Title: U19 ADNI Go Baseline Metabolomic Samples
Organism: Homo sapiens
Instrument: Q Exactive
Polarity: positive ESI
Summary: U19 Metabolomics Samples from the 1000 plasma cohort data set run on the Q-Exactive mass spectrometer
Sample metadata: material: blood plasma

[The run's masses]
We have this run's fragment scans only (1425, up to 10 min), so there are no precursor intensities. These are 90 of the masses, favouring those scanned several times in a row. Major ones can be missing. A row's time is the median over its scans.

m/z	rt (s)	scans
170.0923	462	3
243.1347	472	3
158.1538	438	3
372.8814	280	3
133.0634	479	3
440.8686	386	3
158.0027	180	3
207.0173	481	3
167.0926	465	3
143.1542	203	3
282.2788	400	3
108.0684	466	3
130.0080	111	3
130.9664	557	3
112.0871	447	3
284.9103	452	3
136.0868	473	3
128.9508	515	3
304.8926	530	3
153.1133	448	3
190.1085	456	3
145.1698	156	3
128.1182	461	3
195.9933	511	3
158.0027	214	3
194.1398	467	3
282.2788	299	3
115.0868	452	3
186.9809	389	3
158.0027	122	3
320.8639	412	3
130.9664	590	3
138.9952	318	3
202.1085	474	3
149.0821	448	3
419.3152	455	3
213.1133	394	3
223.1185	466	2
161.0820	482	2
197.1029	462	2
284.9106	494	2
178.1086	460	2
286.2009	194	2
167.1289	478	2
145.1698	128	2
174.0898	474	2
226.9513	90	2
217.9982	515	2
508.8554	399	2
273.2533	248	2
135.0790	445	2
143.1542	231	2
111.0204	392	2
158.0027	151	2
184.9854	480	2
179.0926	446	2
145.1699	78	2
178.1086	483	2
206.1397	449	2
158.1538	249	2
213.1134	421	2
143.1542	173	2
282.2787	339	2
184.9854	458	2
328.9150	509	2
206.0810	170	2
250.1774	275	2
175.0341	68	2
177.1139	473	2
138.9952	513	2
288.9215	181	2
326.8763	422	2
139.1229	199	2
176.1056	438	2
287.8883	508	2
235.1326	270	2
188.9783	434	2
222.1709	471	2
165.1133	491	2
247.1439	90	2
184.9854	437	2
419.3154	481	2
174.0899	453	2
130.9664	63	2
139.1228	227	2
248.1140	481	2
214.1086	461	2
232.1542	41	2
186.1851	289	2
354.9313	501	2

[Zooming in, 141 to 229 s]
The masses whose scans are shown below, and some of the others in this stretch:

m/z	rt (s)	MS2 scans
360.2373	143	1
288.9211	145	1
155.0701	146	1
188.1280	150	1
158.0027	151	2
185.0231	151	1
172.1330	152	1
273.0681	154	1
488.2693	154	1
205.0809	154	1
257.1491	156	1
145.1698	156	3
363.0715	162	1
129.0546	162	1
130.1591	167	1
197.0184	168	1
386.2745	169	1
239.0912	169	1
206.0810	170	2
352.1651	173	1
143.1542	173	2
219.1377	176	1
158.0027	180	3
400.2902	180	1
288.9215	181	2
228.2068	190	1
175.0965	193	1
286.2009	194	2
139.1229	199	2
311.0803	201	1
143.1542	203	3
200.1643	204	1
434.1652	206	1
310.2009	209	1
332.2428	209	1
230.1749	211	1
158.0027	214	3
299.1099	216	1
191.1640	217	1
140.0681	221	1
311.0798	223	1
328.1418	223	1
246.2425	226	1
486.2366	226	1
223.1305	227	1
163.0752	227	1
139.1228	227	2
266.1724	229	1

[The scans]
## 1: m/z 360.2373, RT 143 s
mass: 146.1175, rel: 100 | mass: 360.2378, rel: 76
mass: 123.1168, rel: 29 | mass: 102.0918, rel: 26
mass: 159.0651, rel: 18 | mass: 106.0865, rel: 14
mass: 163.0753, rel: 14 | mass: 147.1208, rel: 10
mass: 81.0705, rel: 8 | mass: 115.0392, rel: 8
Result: Likely formula C18H33NO6 ([M+H]+, ion C18H34NO6+). Confidence 0.95.
Possible structures for C18H33NO6 [M+H]+ (probability): COC(=O)CCC(=O)OC1CC(C)(C)N(OCC(C)(C)O)C(C)(C)C1: 0.04; CC(C)(O)CON1C(C)(C)CC(OC(=O)CCCC(=O)O)CC1(C)C: 0.03; CC1(C)CC(O)CC(C)(C)N1CCOCCOC(=O)CCCC(=O)O (in silico): 0.03; other: 0.90

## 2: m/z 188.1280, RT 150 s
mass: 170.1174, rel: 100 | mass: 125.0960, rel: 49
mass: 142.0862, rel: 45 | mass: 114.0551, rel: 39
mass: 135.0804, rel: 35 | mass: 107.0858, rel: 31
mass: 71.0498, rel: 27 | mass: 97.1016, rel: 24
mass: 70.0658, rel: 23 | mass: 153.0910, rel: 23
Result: Composition C9H18NO3+; not identified further. Confidence 0.97.

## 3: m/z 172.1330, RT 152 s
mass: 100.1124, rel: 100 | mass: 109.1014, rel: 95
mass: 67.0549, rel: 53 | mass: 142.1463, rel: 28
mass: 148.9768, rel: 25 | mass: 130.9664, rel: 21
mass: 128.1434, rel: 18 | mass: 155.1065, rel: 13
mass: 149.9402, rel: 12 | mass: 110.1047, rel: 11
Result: Composition C9H18NO2+; not identified further. Confidence 1.00.

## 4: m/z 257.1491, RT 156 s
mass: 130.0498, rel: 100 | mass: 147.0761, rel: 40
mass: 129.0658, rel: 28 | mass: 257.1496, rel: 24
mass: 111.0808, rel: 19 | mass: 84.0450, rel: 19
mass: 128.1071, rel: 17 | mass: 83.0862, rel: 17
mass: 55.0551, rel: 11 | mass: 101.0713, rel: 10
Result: Likely formula C12H20N2O4 ([M+H]+, ion C12H21N2O4+). Confidence 0.73. Class: Carboxylic acids and derivatives.
Possible structures for C12H20N2O4 [M+H]+ (probability): N(2)-[(2E)-3-methylhex-2-enoyl]-glutamine, CCCC(C)=CC(=O)NC(CCC(N)=O)C(=O)O: 0.17; 5-amino-2-(hept-2-enoylamino)-5-oxopentanoic acid, CCCCC=CC(=O)NC(CCC(N)=O)C(=O)O (in silico): 0.06; other: 0.77

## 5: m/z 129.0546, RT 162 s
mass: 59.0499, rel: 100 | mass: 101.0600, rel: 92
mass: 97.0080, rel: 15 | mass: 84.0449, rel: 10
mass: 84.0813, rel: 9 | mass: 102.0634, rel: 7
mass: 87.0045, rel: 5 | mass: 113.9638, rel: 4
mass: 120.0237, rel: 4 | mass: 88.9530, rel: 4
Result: Composition C6H9O3+; not identified further. Confidence 1.00.

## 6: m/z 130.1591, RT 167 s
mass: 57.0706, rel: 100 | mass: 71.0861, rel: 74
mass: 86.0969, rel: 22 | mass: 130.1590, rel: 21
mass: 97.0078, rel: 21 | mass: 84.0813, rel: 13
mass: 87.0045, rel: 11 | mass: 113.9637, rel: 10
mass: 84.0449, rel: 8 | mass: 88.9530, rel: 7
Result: Composition C8H20N+; not identified further. Confidence 0.90. Class: Organonitrogen compounds.

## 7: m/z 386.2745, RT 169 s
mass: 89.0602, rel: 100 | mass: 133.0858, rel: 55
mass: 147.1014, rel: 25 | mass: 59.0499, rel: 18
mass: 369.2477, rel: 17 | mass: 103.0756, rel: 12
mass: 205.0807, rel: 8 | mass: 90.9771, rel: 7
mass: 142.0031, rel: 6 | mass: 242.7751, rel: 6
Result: Likely formula C17H36O8 ([M+NH4]+, ion C17H40NO8+). Confidence 0.96. Class: Organooxygen compounds.

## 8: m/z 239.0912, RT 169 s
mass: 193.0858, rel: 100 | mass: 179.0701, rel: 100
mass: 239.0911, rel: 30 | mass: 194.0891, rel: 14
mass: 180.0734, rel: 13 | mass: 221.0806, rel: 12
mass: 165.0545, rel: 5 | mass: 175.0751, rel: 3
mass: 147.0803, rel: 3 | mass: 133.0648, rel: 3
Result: Level 3: related to the [M+H-H2O]+ ion of 3-hydroxy-4,6-nonadienoic acid, CCC=CC=CC(O)CC(=O)O, with +C3H2O3 (+86.0004 Da). That gives C12H15O5+. The scaffold is a hypothesis.

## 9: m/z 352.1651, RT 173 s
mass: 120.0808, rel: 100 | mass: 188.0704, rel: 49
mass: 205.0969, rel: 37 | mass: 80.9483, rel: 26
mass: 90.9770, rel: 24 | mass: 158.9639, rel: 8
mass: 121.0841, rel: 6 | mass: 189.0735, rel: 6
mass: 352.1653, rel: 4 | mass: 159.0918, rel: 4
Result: H-phe-trp-oh, NC(Cc1ccccc1)C(=O)NC(Cc1c[nH]c2ccccc12)C(=O)O or a close isomer (C20H21N3O3, [M+H]+). Confidence 0.99. Class: Carboxylic acids and derivatives.

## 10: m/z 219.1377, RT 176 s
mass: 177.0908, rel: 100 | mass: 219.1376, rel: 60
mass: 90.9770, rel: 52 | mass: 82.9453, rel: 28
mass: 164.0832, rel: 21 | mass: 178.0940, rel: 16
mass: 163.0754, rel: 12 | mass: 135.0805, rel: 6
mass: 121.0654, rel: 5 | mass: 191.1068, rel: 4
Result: Composition C14H19O2+; not identified further. Possibly formed in the source. Confidence 0.95.

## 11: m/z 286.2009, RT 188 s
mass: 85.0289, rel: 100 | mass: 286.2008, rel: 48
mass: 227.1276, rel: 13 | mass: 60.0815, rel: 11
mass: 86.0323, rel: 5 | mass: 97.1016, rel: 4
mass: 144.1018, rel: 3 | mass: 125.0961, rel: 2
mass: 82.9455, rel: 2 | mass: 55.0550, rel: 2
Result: Composition C15H28NO4+; not identified further. Confidence 1.00. Class: Fatty Acyls.

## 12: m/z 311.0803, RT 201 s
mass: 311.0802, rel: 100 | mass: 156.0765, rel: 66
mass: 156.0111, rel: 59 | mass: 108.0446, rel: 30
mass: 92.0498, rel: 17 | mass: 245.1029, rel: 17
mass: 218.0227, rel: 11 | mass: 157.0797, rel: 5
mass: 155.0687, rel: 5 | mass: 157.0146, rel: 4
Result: Level 2: Sulfadimethoxine | C12H14N4O4S | [M+H]+ | n1c(OC)cc(NS(=O)(=O)c2ccc(N)cc2)nc1OC Ambiguous: Sulfadoxine (COc1ncnc(NS(=O)(=O)c2ccc(N)cc2)c1OC) fits too. Belongs to Benzene and substituted derivatives.

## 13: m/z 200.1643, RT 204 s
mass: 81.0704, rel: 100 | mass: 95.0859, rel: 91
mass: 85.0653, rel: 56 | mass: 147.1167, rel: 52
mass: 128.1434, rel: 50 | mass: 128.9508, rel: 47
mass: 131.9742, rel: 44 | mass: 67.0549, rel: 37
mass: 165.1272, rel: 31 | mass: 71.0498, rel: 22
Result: Composition C11H22NO2+; not identified further. Confidence 0.96.

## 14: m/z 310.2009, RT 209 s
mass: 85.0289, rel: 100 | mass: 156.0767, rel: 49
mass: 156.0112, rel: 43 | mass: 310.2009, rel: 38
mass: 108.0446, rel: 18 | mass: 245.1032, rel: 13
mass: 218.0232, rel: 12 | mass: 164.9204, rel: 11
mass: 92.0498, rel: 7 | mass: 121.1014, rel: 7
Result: Level 3: CAR 10:3 | C17H27NO4 | [M+H]+.

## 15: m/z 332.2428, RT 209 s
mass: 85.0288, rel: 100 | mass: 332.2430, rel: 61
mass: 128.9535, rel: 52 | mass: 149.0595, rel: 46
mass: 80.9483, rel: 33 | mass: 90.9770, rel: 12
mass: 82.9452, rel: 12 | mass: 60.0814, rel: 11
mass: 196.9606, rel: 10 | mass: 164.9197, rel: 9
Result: Fragments are those of a acylcarnitine. Mass fits CAR 10:0;O, C17H33NO5, as [M+H]+. The places of the oxygens and of any double bond are not determined.

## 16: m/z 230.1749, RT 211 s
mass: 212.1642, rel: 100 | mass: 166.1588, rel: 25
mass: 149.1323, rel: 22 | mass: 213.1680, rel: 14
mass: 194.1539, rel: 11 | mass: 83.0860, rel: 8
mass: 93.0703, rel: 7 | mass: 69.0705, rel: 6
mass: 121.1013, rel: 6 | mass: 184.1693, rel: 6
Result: Likely formula C12H23NO3 ([M+H]+, ion C12H24NO3+). Confidence 0.97.
Possible structures for C12H23NO3 [M+H]+ (probability): 12-amino-12-oxododecanoic acid, NC(=O)CCCCCCCCCCC(=O)O (in silico): 0.21; other: 0.79

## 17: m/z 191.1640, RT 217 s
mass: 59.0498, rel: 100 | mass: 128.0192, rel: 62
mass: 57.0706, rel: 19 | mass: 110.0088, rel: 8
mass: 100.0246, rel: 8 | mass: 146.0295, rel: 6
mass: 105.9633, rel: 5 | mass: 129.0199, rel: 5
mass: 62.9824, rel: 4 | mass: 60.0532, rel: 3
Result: Likely formula C10H22O3 ([M+H]+, ion C10H23O3+). Confidence 0.92. Class: Organooxygen compounds.
Possible structures for C10H22O3 [M+H]+ (probability): 1-(1-butoxypropan-2-yloxy)propan-2-ol, CCCCOCC(C)OCC(C)O: 0.27; 2-(2-butoxypropoxy)propan-1-ol, CCCCOC(C)COC(C)CO: 0.05; 3-(3-butoxypropoxy)propan-1-ol, CCCCOCCCOCCCO (in silico): 0.03; 1-(2-butoxypropoxy)propan-2-ol, CCCCOC(C)COCC(C)O: 0.03; other: 0.62

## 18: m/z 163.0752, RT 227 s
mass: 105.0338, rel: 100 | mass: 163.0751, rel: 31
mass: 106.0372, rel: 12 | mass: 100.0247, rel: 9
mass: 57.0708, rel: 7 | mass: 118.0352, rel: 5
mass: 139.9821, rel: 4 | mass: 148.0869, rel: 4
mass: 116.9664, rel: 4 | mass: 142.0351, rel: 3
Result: Composition C10H11O2+; not identified further. Confidence 0.94.

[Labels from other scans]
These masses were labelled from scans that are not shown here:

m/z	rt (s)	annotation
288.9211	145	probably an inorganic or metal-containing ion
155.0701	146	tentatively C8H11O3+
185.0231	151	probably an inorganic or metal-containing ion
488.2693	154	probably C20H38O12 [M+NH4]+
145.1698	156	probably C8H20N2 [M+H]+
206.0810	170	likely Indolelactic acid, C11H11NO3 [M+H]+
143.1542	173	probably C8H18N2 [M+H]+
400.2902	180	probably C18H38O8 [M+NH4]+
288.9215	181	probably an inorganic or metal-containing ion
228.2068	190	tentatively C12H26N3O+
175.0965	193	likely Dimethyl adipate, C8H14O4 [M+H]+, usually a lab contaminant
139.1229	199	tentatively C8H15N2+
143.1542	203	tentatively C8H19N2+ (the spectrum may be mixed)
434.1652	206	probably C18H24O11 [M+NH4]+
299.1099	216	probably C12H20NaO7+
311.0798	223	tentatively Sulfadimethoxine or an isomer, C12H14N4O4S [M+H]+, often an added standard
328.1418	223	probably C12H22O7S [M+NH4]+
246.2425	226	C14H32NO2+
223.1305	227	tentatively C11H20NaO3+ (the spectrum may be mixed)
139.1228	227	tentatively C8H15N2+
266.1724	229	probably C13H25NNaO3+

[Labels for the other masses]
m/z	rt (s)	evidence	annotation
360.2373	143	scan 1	probably C18H33NO6 [M+H]+
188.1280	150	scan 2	C9H18NO3+
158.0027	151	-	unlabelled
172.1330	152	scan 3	C9H18NO2+
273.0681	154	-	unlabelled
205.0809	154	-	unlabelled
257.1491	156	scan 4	probably C12H20N2O4 [M+H]+
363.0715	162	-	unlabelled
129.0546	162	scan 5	C6H9O3+
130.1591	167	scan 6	C8H20N+
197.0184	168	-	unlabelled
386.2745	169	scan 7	probably C17H36O8 [M+NH4]+
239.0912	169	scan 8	C12H15O5+
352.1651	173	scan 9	H-phe-trp-oh or an isomer, C20H21N3O3 [M+H]+
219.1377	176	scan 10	C14H19O2+
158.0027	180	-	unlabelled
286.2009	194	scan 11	C15H28NO4+
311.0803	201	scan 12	putatively Sulfadimethoxine or an isomer, C12H14N4O4S [M+H]+, often an added standard
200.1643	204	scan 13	C11H22NO2+
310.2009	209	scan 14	CAR 10:3, C17H27NO4 [M+H]+
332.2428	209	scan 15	CAR 10:0;O, C17H33NO5 [M+H]+
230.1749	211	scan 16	probably C12H23NO3 [M+H]+
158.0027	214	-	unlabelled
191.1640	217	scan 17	probably C10H22O3 [M+H]+
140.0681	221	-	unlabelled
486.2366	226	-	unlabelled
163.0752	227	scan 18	C10H11O2+